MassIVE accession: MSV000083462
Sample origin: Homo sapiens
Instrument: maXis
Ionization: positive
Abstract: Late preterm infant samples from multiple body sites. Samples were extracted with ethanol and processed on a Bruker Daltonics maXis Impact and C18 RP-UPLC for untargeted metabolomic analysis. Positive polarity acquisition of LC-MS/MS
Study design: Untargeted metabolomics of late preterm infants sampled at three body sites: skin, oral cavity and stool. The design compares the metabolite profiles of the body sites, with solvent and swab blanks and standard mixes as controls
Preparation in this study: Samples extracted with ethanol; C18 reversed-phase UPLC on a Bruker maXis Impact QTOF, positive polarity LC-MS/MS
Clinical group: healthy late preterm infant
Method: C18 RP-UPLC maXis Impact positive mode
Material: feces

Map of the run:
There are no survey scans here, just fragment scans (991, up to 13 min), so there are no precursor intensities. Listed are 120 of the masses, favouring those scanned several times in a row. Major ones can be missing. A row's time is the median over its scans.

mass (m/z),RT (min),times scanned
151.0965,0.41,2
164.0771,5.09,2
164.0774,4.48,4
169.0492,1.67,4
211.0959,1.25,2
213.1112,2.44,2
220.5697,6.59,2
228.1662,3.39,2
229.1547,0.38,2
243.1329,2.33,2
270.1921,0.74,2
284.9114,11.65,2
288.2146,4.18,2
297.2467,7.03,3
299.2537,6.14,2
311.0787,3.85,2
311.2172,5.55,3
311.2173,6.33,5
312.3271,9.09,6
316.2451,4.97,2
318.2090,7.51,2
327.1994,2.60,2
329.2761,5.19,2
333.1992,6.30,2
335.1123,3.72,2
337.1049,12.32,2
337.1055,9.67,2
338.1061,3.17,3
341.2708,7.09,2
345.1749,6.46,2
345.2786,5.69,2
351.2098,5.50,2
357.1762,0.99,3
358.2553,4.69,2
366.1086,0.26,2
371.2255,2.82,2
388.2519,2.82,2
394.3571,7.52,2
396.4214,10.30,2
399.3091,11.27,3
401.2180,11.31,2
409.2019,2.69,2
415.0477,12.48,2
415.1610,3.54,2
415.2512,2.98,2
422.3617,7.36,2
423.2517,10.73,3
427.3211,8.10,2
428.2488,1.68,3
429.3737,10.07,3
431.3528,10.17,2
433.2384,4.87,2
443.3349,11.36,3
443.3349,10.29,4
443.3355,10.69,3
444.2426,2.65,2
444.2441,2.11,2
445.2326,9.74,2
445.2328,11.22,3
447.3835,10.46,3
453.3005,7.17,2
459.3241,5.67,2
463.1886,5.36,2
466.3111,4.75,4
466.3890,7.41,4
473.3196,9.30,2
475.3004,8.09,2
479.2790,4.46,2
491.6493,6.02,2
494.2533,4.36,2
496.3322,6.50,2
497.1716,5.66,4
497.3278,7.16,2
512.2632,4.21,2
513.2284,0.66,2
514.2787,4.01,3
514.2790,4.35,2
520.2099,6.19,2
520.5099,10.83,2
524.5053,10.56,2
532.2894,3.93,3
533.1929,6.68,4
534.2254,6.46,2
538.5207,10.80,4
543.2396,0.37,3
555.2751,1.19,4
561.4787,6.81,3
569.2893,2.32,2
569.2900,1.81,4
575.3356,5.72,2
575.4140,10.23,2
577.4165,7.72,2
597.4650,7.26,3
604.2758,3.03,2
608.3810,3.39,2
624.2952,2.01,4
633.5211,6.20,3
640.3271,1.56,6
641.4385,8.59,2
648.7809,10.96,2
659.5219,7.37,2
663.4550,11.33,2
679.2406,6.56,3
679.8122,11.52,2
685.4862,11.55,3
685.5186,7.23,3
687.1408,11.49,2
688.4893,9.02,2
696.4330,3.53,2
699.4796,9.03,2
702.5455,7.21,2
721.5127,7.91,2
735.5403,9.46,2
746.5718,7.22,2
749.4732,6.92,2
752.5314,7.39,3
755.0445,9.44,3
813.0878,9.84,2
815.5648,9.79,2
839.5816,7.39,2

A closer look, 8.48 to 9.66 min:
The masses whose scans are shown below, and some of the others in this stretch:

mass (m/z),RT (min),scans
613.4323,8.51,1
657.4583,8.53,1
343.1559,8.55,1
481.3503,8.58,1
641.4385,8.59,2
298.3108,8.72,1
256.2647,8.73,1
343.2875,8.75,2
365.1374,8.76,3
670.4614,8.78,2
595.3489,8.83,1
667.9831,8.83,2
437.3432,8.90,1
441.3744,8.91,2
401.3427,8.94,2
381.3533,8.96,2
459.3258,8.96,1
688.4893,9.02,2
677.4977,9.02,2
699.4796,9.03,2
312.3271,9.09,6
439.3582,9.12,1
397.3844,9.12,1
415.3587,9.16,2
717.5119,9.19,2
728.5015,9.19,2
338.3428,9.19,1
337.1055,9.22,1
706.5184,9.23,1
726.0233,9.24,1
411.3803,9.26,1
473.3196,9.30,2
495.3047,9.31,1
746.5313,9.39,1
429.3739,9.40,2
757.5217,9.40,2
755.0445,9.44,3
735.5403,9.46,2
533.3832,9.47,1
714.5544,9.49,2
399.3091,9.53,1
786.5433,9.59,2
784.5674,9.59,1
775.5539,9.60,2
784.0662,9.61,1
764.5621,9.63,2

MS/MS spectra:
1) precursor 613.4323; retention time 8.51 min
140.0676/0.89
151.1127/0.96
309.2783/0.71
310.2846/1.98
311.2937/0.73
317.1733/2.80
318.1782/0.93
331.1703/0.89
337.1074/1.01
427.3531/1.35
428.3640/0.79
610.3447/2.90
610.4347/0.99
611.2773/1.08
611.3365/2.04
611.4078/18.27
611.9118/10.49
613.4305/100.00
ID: Ion formula probably C32H62NaO9+. Another ion of the same compound would help confirm this.

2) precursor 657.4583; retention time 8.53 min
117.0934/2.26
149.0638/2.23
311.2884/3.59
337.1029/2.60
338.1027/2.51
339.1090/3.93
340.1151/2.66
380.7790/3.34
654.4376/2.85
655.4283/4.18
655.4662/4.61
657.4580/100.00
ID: Ion formula probably C34H66NaO10+. This scan alone may not settle the call.

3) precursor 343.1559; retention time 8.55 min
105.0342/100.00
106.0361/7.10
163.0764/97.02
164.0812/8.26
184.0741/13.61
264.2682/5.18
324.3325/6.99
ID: [M+H]+ of C20H22O5; best candidate, uncertain: Di(propylene glycol) dibenzoate, CC(COCC(C)OC(=O)c1ccccc1)OC(=O)c1ccccc1. Estimated probability 0.60. Likely class: Benzene and substituted derivatives.
Possible structures for C20H22O5 [M+H]+ (probability):
0.60 Di(propylene glycol) dibenzoate, CC(COCC(C)OC(=O)c1ccccc1)OC(=O)c1ccccc1
0.11 2-(2-benzoyloxypropoxy)propyl benzoate, CC(COC(=O)c1ccccc1)OCC(C)OC(=O)c1ccccc1
0.10 3-(3-benzoyloxypropoxy)propyl benzoate, O=C(OCCCOCCCOC(=O)c1ccccc1)c1ccccc1
0.09 2-(1-benzoyloxypropan-2-yloxy)propyl benzoate, CC(COC(=O)c1ccccc1)OC(C)COC(=O)c1ccccc1
0.10 not listed
Annotated peaks:
m/z 163.0764 C10H11O2+
m/z 105.0342 C7H5O+

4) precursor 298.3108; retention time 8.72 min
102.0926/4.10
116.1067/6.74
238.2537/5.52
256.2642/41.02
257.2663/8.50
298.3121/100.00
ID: [M+H]+ of C19H39NO; a weak lead is 3-methylbutan-1-amine tetradecanoyl chloride, CCCCCCCCCCCCCC(=O)NCCC(C)C or something close to it. This scan alone may not settle the call. Estimated probability 0.56.
Annotated peaks:
m/z 298.3121 C19H40NO+ precursor
m/z 256.2642 C16H34NO+
m/z 238.2537 C16H32N+
m/z 116.1067 C6H14NO+
m/z 102.0926 C5H12NO+

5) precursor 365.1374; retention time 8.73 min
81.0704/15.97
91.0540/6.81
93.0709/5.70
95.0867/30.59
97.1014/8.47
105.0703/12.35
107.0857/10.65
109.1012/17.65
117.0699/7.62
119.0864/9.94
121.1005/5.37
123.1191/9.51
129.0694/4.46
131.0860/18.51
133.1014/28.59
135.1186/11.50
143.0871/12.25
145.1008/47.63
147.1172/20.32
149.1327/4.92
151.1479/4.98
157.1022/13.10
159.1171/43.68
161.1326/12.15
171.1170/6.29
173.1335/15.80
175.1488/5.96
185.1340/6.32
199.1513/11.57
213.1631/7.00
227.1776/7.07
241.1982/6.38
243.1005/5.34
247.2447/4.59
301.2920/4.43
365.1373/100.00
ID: Ion formula probably C22H21O5+. Estimated probability 0.64.
Annotated peaks:
m/z 365.1373 C22H21O5+ precursor
m/z 243.1005 C15H15O3+
m/z 185.1340 C14H17+
m/z 171.1170 C13H15+
m/z 159.1171 C12H15+
m/z 157.1022 C12H13+
m/z 147.1172 C11H15+
m/z 145.1008 C11H13+
m/z 143.0871 C11H11+
m/z 133.1014 C10H13+
m/z 131.0860 C10H11+
m/z 129.0694 C10H9+
m/z 121.1005 C9H13+
m/z 119.0864 C9H11+
m/z 117.0699 C9H9+
m/z 109.1012 C8H13+
m/z 107.0857 C8H11+
m/z 105.0703 C8H9+
m/z 97.1014 C7H13+
m/z 95.0867 C7H11+
m/z 93.0709 C7H9+
m/z 91.0540 C7H7+
m/z 81.0704 C6H9+

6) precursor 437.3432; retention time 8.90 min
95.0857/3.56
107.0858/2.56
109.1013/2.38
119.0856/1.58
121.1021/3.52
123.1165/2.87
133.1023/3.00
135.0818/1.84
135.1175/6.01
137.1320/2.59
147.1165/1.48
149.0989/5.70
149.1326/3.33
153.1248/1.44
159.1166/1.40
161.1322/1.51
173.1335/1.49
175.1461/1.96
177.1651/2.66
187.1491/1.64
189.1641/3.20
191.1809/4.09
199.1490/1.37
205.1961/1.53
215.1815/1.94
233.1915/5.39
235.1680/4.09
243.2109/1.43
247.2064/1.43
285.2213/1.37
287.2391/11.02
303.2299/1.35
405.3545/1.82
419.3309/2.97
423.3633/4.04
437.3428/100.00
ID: Ion formula probably C30H45O2+. Estimated probability 0.87. Likely class: Prenol lipids. This scan alone may not settle the call.
Possible structures for C30H44O2 [M+H]+ (probability):
0.08 CC1CCC2(C)CCC3(C)C(=CC(=O)C4C5(C)C=CC(=O)C(C)(C)C5CCC43C)C2C1C (in silico)
0.06 CC1(C)CCC2(C)CCC3(C)C(=CC(=O)C4C5(C)C=CC(=O)C(C)(C)C5CCC43C)C2C1 (in silico)
0.86 not listed
Annotated peaks:
m/z 437.3428 C30H45O2+ precursor
m/z 419.3309 C30H43O+
m/z 303.2299 C20H31O2+
m/z 287.2391 C20H31O+
m/z 285.2213 C20H29O+
m/z 247.2064 C17H27O+
m/z 243.2109 C18H27+
m/z 235.1680 C15H23O2+
m/z 233.1915 C16H25O+
m/z 215.1815 C16H23+
m/z 205.1961 C15H25+
m/z 199.1490 C15H19+
m/z 191.1809 C14H23+
m/z 189.1641 C14H21+
m/z 187.1491 C14H19+
m/z 177.1651 C13H21+
m/z 175.1461 C13H19+
m/z 173.1335 C13H17+
m/z 161.1322 C12H17+
m/z 159.1166 C12H15+
m/z 149.1326 C11H17+
m/z 147.1165 C11H15+
m/z 137.1320 C10H17+
m/z 135.1175 C10H15+
m/z 135.0818 C9H11O+
m/z 133.1023 C10H13+
m/z 123.1165 C9H15+
m/z 121.1021 C9H13+
m/z 119.0856 C9H11+
m/z 109.1013 C8H13+
m/z 107.0858 C8H11+
m/z 95.0857 C7H11+

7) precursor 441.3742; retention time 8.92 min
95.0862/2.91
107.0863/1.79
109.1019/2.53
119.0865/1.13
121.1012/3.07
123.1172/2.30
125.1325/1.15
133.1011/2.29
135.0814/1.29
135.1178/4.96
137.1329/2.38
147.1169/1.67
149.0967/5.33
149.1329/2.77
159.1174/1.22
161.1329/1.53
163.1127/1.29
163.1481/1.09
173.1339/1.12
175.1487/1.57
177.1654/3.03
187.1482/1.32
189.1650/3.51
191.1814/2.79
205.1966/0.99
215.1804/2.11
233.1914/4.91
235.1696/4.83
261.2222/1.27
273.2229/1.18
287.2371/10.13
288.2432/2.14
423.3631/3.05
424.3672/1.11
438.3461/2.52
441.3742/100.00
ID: Ion formula probably C30H49O2+. This scan alone may not settle the call. Estimated probability 0.79.
Possible structures for C30H48O2 [M+H]+ (probability):
0.11 11-oxo-alpha-amyrin, CC1CCC2(C)CCC3(C)C(=CC(=O)C4C5(C)CCC(O)C(C)(C)C5CCC43C)C2C1C
0.09 11-oxo-beta-amyrin, CC1(C)CCC2(C)CCC3(C)C(=CC(=O)C4C5(C)CCC(O)C(C)(C)C5CCC43C)C2C1
0.80 not listed
Annotated peaks:
m/z 441.3742 C30H49O2+ precursor
m/z 423.3631 C30H47O+
m/z 287.2371 C20H31O+
m/z 273.2229 C19H29O+
m/z 261.2222 C18H29O+
m/z 235.1696 C15H23O2+
m/z 233.1914 C16H25O+
m/z 215.1804 C16H23+
m/z 205.1966 C15H25+
m/z 189.1650 C14H21+
m/z 187.1482 C14H19+
m/z 177.1654 C13H21+
m/z 175.1487 C13H19+
m/z 173.1339 C13H17+
m/z 163.1481 C12H19+
m/z 163.1127 C11H15O+
m/z 161.1329 C12H17+
m/z 159.1174 C12H15+
m/z 149.1329 C11H17+
m/z 149.0967 C10H13O+
m/z 147.1169 C11H15+
m/z 137.1329 C10H17+
m/z 135.1178 C10H15+
m/z 135.0814 C9H11O+
m/z 133.1011 C10H13+
m/z 125.1325 C9H17+
m/z 123.1172 C9H15+
m/z 121.1012 C9H13+
m/z 119.0865 C9H11+
m/z 109.1019 C8H13+
m/z 107.0863 C8H11+
m/z 95.0862 C7H11+

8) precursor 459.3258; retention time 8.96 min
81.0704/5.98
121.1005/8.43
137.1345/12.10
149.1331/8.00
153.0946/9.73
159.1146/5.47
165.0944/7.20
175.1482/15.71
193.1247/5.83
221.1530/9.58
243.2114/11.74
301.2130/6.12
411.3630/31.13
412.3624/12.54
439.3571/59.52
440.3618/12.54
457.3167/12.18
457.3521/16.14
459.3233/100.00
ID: Ion formula probably C30H44NaO2+. Another ion of the same compound would help confirm this. Much of the strong signal is not assigned to this ion.

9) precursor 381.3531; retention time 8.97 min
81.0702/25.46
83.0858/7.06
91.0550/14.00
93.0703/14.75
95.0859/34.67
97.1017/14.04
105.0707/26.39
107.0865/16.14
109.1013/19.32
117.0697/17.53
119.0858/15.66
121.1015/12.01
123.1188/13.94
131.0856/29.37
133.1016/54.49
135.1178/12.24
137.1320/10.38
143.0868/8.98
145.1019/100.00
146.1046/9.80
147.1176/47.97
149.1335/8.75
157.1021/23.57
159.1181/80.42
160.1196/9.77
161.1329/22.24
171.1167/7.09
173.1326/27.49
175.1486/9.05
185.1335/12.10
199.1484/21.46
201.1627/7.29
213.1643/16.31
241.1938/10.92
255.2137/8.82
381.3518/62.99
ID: C28H45+; most likely C28H48O2 as [M+H-2H2O]+. No structure assigned. Estimated probability 0.72.
Annotated peaks:
m/z 381.3518 C28H45+ precursor
m/z 241.1938 C18H25+
m/z 213.1643 C16H21+
m/z 201.1627 C15H21+
m/z 199.1484 C15H19+
m/z 185.1335 C14H17+
m/z 175.1486 C13H19+
m/z 173.1326 C13H17+
m/z 171.1167 C13H15+
m/z 161.1329 C12H17+
m/z 159.1181 C12H15+
m/z 157.1021 C12H13+
m/z 149.1335 C11H17+
m/z 147.1176 C11H15+
m/z 145.1019 C11H13+
m/z 143.0868 C11H11+
m/z 137.1320 C10H17+
m/z 135.1178 C10H15+
m/z 133.1016 C10H13+
m/z 131.0856 C10H11+
m/z 121.1015 C9H13+
m/z 119.0858 C9H11+
m/z 117.0697 C9H9+
m/z 109.1013 C8H13+
m/z 107.0865 C8H11+
m/z 105.0707 C8H9+
m/z 97.1017 C7H13+
m/z 95.0859 C7H11+
m/z 93.0703 C7H9+
m/z 91.0550 C7H7+
m/z 83.0858 C6H11+
m/z 81.0702 C6H9+

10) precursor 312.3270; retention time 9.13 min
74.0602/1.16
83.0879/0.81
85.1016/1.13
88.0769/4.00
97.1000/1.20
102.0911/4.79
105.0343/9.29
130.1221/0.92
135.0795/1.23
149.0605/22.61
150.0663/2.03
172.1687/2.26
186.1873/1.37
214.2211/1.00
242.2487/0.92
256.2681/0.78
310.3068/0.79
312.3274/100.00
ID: C20H42NO+; most likely C20H41NO as [M+H]+. No structure assigned.

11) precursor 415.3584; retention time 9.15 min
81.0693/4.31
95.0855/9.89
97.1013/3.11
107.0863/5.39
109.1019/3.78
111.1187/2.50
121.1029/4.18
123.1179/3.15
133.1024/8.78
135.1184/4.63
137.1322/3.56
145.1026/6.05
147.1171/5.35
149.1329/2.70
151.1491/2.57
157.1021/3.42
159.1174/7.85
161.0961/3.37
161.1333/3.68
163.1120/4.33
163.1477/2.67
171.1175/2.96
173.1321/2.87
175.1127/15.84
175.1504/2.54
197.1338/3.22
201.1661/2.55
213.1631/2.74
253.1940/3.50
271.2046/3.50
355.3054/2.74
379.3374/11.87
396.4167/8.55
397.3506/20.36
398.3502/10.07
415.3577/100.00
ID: C28H47O2+; most likely C28H46O2 as [M+H]+. No structure assigned. Estimated probability 0.90.
Possible structures for C28H46O2 [M+H]+ (probability):
0.14 CC(C)C(C)CCC(C)C1CCC2C3C(C=O)=C4CC(O)CCC4(C)C3CCC12C
0.08 7-Ketocampesterol, CC(C)C(C)CCC(C)C1CCC2C3C(=O)C=C4CC(O)CCC4(C)C3CCC12C
0.05 CC(CCCC(C)(C)C)C1CCC2C3C(=O)C=C4CC(O)CCC4(C)C3CCC12C
0.05 CCC(CCCC1CCC2C3C(=O)C=C4CC(O)CCC4(C)C3CCC12C)C(C)C
0.68 not listed
Annotated peaks:
m/z 415.3577 C28H47O2+ precursor
m/z 379.3374 C28H43+
m/z 271.2046 C19H27O+
m/z 213.1631 C16H21+
m/z 197.1338 C15H17+
m/z 175.1127 C12H15O+
m/z 173.1321 C13H17+
m/z 171.1175 C13H15+
m/z 163.1477 C12H19+
m/z 163.1120 C11H15O+
m/z 161.1333 C12H17+
m/z 161.0961 C11H13O+
m/z 159.1174 C12H15+
m/z 157.1021 C12H13+
m/z 151.1491 C11H19+
m/z 149.1329 C11H17+
m/z 147.1171 C11H15+
m/z 145.1026 C11H13+
m/z 137.1322 C10H17+
m/z 135.1184 C10H15+
m/z 133.1024 C10H13+
m/z 123.1179 C9H15+
m/z 109.1019 C8H13+
m/z 107.0863 C8H11+
m/z 97.1013 C7H13+
m/z 95.0855 C7H11+
m/z 81.0693 C6H9+

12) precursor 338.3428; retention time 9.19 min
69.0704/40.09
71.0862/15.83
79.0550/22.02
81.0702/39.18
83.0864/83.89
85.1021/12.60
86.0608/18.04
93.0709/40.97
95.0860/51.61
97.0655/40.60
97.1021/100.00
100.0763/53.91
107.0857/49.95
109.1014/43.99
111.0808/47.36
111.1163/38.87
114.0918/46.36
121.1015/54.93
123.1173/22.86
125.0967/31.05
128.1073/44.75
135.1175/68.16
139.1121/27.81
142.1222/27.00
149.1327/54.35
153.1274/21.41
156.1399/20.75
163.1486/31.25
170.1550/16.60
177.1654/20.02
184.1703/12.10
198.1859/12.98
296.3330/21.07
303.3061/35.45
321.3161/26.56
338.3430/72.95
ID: Tentatively the lipid FA 22:1 amide (C22H43NO, [M+H]+). Estimated probability 0.50.
Annotated peaks:
m/z 338.3430 C22H44NO+ precursor
m/z 321.3161 C22H41O+
m/z 303.3061 C22H39+
m/z 296.3330 C20H42N+
m/z 198.1859 C12H24NO+
m/z 184.1703 C11H22NO+
m/z 177.1654 C13H21+
m/z 170.1550 C10H20NO+
m/z 163.1486 C12H19+
m/z 153.1274 C10H17O+
m/z 149.1327 C11H17+
m/z 142.1222 C8H16NO+
m/z 139.1121 C9H15O+
m/z 135.1175 C10H15+
m/z 128.1073 C7H14NO+
m/z 125.0967 C8H13O+
m/z 123.1173 C9H15+
m/z 121.1015 C9H13+
m/z 114.0918 C6H12NO+
m/z 111.1163 C8H15+
m/z 111.0808 C7H11O+
m/z 109.1014 C8H13+
m/z 107.0857 C8H11+
m/z 100.0763 C5H10NO+
m/z 97.1021 C7H13+
m/z 97.0655 C6H9O+
m/z 95.0860 C7H11+
m/z 93.0709 C7H9+
m/z 86.0608 C4H8NO+
m/z 85.1021 C6H13+
m/z 83.0864 C6H11+
m/z 81.0702 C6H9+
m/z 79.0550 C6H7+
m/z 71.0862 C5H11+
m/z 69.0704 C5H9+

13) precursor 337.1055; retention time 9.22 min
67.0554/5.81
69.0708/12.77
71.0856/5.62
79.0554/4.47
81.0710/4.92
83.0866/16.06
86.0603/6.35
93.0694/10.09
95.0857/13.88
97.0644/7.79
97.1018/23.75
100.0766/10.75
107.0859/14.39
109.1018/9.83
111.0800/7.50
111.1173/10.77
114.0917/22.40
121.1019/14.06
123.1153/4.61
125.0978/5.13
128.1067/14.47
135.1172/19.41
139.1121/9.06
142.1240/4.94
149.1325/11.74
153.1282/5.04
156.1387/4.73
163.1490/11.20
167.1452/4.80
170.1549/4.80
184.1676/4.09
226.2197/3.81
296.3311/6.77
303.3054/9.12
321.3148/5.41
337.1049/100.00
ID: Ion formula probably C18H18NaO5+. This scan alone may not settle the call.

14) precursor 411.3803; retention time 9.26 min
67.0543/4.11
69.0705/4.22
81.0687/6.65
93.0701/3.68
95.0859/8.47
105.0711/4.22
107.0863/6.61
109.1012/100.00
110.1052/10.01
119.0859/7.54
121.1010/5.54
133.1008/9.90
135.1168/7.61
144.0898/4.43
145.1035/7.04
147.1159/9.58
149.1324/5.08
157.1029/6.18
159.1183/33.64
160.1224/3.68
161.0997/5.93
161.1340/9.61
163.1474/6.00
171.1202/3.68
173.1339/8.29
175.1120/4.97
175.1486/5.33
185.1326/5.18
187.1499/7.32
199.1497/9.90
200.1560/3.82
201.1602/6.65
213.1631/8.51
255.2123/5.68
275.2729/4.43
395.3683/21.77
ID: C26H51O3+; most likely C26H50O3 as [M+H]+. No structure assigned. This scan alone may not settle the call. Estimated probability 0.84.
Annotated peaks:
m/z 187.1499 C14H19+
m/z 175.1486 C13H19+
m/z 173.1339 C13H17+
m/z 163.1474 C12H19+
m/z 161.1340 C12H17+
m/z 159.1183 C12H15+
m/z 149.1324 C11H17+
m/z 147.1159 C11H15+
m/z 135.1168 C10H15+
m/z 133.1008 C10H13+
m/z 121.1010 C9H13+
m/z 119.0859 C9H11+
m/z 109.1012 C8H13+
m/z 107.0863 C8H11+
m/z 105.0711 C8H9+
m/z 95.0859 C7H11+
m/z 81.0687 C6H9+
m/z 69.0705 C5H9+
m/z 67.0543 C5H7+

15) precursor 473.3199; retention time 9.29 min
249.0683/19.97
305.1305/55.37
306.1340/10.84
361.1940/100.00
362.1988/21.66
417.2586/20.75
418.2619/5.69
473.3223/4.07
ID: C29H46O3P+; most likely C29H45O3P as [M+H]+. No structure assigned. Estimated probability 0.87. Likely class: Benzene and substituted derivatives. This scan alone may not settle the call.
Possible structures for C29H45O3P [M+H]+ (probability):
0.22 CC(C)(C)c1ccc(OP(C)(=O)Oc2ccc(C(C)(C)C)cc2C(C)(C)C)c(C(C)(C)C)c1
0.12 bis(2,4-ditert-butylphenyl) methyl phosphite, COP(Oc1ccc(C(C)(C)C)cc1C(C)(C)C)Oc1ccc(C(C)(C)C)cc1C(C)(C)C
0.10 Cc1cc(C(C)(C)C)c(OP(O)Oc2ccc(C(C)(C)C)cc2C(C)(C)C)c(C(C)(C)C)c1
0.56 not listed
Annotated peaks:
m/z 473.3223 C29H46O3P+ precursor
m/z 417.2586 C25H38O3P+
m/z 361.1940 C21H30O3P+
m/z 305.1305 C17H22O3P+

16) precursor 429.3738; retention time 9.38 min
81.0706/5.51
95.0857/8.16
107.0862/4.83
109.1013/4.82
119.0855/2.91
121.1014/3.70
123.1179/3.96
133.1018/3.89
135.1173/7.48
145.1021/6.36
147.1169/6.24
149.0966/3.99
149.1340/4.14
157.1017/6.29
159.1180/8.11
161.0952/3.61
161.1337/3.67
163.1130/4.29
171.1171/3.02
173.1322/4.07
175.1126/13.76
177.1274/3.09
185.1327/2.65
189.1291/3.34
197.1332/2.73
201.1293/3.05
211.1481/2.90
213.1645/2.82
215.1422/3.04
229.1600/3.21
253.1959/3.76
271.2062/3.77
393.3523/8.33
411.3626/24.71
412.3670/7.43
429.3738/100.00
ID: [M+H]+ of C29H48O2; a weak lead is CCC(CCC(C)C1CCC2C3C(=O)C=C4CC(O)CCC4(C)C3CCC12C)C(C)C or something close to it. Estimated probability 0.51.
Possible structures for C29H48O2 [M+H]+ (probability):
0.35 CCC(CCC(C)C1CCC2C3C(=O)C=C4CC(O)CCC4(C)C3CCC12C)C(C)C
0.07 CCC(CCC(C)C1CCC2C3C(C=O)=C4CC(O)CCC4(C)C3CCC12C)C(C)C
0.05 Stigmastane-3,6-dione, CCC(CCC(C)C1CCC2C3CC(=O)C4CC(=O)CCC4(C)C3CCC12C)C(C)C
0.53 not listed
Annotated peaks:
m/z 429.3738 C29H49O2+ precursor
m/z 411.3626 C29H47O+
m/z 393.3523 C29H45+
m/z 271.2062 C19H27O+
m/z 229.1600 C16H21O+
m/z 215.1422 C15H19O+
m/z 213.1645 C16H21+
m/z 211.1481 C16H19+
m/z 201.1293 C14H17O+
m/z 197.1332 C15H17+
m/z 189.1291 C13H17O+
m/z 185.1327 C14H17+
m/z 177.1274 C12H17O+
m/z 175.1126 C12H15O+
m/z 173.1322 C13H17+
m/z 171.1171 C13H15+
m/z 163.1130 C11H15O+
m/z 161.1337 C12H17+
m/z 161.0952 C11H13O+
m/z 159.1180 C12H15+
m/z 157.1017 C12H13+
m/z 149.1340 C11H17+
m/z 149.0966 C10H13O+
m/z 147.1169 C11H15+
m/z 145.1021 C11H13+
m/z 135.1173 C10H15+
m/z 133.1018 C10H13+
m/z 123.1179 C9H15+
m/z 121.1014 C9H13+
m/z 119.0855 C9H11+
m/z 109.1013 C8H13+
m/z 107.0862 C8H11+
m/z 95.0857 C7H11+
m/z 81.0706 C6H9+

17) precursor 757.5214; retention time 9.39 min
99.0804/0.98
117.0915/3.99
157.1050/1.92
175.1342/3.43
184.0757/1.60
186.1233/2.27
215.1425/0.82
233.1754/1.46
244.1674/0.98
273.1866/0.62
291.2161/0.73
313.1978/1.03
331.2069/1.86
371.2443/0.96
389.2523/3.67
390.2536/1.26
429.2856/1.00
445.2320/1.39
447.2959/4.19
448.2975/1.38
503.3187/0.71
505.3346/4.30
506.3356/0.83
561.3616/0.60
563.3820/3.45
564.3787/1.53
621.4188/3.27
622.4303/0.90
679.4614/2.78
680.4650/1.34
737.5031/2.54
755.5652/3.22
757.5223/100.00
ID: Ion formula probably C42H75N2NaO6P+. Another ion of the same compound would help confirm this. Estimated probability 0.86.
Annotated peaks:
m/z 757.5223 C42H75N2NaO6P+ precursor
m/z 561.3616 C31H55NaO5P+
m/z 273.1866 C18H25O2+
m/z 186.1233 C11H17NNa+
m/z 184.0757 C12H10NO+
m/z 117.0915 C6H13O2+
m/z 99.0804 C6H11O+

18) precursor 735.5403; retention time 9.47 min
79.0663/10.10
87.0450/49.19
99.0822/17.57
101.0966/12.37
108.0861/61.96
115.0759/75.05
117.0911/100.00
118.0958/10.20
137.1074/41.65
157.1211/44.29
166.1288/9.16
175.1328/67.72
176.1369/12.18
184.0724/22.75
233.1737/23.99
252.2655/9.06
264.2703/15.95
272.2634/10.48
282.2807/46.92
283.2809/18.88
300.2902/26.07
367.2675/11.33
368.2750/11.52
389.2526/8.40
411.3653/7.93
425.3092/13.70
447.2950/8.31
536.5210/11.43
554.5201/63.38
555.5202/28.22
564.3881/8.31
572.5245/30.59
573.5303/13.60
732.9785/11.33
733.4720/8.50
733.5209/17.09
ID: Ion formula probably C42H76N2O6P+. This scan alone may not settle the call. Estimated probability 0.58.
Annotated peaks:
m/z 536.5210 C38H66N+
m/z 447.2950 C22H44N2O5P+
m/z 411.3653 C29H47O+
m/z 389.2526 C19H38N2O4P+
m/z 367.2675 C17H40N2O4P+
m/z 300.2902 C18H38NO2+
m/z 282.2807 C18H36NO+
m/z 264.2703 C18H34N+
m/z 252.2655 C17H34N+
m/z 184.0724 C5H15NO4P+
m/z 175.1328 C9H19O3+
m/z 157.1211 C9H17O2+
m/z 117.0911 C6H13O2+
m/z 115.0759 C6H11O2+
m/z 101.0966 C6H13O+
m/z 87.0450 C4H7O2+

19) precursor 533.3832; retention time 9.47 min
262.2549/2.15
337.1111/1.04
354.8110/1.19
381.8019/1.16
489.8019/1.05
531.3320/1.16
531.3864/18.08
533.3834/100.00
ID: Ion formula probably C30H54NaO6+. Another ion of the same compound would help confirm this.

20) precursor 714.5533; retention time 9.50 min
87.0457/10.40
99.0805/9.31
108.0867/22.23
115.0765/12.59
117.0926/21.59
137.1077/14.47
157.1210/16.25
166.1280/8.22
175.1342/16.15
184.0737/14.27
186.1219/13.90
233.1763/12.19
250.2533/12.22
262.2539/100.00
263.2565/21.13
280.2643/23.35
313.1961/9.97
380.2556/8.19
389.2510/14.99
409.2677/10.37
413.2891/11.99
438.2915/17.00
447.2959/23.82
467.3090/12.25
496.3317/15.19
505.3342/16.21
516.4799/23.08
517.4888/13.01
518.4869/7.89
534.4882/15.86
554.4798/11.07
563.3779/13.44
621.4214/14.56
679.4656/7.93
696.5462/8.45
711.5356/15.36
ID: Likely the lipid HexCer 34:2;O3 (C40H75NO9, [M+H]+). Estimated probability 0.74.
Annotated peaks:
m/z 696.5462 C40H74NO8+
m/z 554.4798 C33H64NO5+
m/z 534.4882 C34H64NO3+
m/z 518.4869 C34H64NO2+
m/z 516.4799 C34H62NO2+
m/z 505.3342 C26H49O9+
m/z 447.2959 C23H43O8+
m/z 413.2891 C23H41O6+
m/z 380.2556 C25H34NO2+
m/z 313.1961 C24H25+
m/z 280.2643 C18H34NO+
m/z 262.2539 C18H32N+
m/z 250.2533 C17H32N+
m/z 233.1763 C12H25O4+
m/z 175.1342 C9H19O3+
m/z 157.1210 C9H17O2+
m/z 117.0926 C6H13O2+
m/z 115.0765 C6H11O2+
m/z 99.0805 C6H11O+
m/z 87.0457 C4H7O2+

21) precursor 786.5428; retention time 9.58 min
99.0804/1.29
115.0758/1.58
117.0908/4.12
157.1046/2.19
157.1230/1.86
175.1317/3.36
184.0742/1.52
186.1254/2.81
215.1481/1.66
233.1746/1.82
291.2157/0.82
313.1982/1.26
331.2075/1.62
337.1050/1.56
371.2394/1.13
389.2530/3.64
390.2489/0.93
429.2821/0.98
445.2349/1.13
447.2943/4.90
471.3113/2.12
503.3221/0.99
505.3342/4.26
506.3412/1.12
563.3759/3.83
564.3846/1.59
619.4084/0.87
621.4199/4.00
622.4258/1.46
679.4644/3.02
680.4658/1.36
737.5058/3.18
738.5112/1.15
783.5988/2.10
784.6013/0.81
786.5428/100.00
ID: Ion formula probably C44H78NNaO7P+. Another ion of the same compound would help confirm this.

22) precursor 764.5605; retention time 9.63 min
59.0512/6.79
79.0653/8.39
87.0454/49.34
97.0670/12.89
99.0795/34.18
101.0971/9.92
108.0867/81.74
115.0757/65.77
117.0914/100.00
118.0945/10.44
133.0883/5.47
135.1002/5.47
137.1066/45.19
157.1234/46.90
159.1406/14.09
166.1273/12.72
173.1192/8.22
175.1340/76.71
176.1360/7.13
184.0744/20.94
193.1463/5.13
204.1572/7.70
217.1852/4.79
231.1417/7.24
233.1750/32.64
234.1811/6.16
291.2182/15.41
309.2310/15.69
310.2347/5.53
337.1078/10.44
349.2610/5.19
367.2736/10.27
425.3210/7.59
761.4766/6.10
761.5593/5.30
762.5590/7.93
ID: Tentatively the lipid PC O-36:6 (C44H78NO7P, [M+H]+). This scan alone may not settle the call. Estimated probability 0.68.
Annotated peaks:
m/z 233.1750 C12H25O4+
m/z 204.1572 C10H22NO3+
m/z 175.1340 C9H19O3+
m/z 157.1234 C9H17O2+
m/z 135.1002 C6H15O3+
m/z 117.0914 C6H13O2+
m/z 115.0757 C6H11O2+
m/z 101.0971 C6H13O+
m/z 99.0795 C6H11O+
m/z 87.0454 C4H7O2+

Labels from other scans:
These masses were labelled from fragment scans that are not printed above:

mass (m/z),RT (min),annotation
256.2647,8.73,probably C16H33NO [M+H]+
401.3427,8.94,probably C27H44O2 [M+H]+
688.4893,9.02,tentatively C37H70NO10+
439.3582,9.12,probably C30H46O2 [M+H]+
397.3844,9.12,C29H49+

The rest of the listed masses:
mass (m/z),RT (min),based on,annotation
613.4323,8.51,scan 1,tentatively C32H62NaO9+
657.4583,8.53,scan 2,tentatively C34H66NaO10+
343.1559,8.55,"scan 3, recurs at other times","tentatively Di(propylene glycol) dibenzoate, C20H22O5 [M+H]+, usually a lab contaminant (perhaps background, or a peak's tail)"
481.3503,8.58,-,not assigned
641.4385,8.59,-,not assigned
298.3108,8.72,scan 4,"tentatively 3-methylbutan-1-amine tetradecanoyl chloride or an isomer, C19H39NO [M+H]+"
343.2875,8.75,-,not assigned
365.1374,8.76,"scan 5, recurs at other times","tentatively C22H21O5+ (perhaps background, or a peak's tail)"
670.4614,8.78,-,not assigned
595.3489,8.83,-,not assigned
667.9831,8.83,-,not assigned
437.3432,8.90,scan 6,tentatively C30H45O2+
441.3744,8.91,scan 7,tentatively C30H49O2+
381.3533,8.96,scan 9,probably C28H48O2 [M+H-2H2O]+
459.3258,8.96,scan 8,tentatively C30H44NaO2+ (the spectrum may be mixed)
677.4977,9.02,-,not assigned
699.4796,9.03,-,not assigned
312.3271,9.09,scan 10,probably C20H41NO [M+H]+
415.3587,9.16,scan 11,probably C28H46O2 [M+H]+
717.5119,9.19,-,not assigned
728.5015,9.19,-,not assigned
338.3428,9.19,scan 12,"tentatively FA 22:1 amide, C22H43NO [M+H]+, usually a lab contaminant"
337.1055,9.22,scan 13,tentatively C18H18NaO5+
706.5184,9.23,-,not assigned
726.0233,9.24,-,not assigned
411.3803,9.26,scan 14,probably C26H50O3 [M+H]+
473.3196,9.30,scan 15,probably C29H45O3P [M+H]+
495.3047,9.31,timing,probably [M+Na]+ of the molecule that gives 473.3196 (C29H45O3P)
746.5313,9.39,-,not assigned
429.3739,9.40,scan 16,"tentatively CCC(CCC(C)C1CCC2C3C(=O)C=C4CC(O)CCC4(C)C3CCC12C)C(C)C or an isomer, C29H48O2 [M+H]+"
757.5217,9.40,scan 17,tentatively C42H75N2NaO6P+
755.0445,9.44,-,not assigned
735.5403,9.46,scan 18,tentatively C42H76N2O6P+
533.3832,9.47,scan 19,tentatively C30H54NaO6+
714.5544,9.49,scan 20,"likely HexCer 34:2;O3, C40H75NO9 [M+H]+"
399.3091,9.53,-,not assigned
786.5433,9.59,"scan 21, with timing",probably [M+Na]+ of the molecule that gives 764.5621 (tentatively PC O-36:6)
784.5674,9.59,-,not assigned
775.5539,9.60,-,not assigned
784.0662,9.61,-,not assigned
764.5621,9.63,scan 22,"tentatively PC O-36:6, C44H78NO7P [M+H]+"

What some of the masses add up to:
- At 9.30 min, 2 masses probably come from one molecule, C29H45O3P: 473.3196 [M+H]+ and 495.3047 [M+Na]+.
- At 9.63 min, 2 masses probably come from one molecule, tentatively PC O-36:6 (C44H78NO7P): 764.5621 [M+H]+ and 786.5433 [M+Na]+.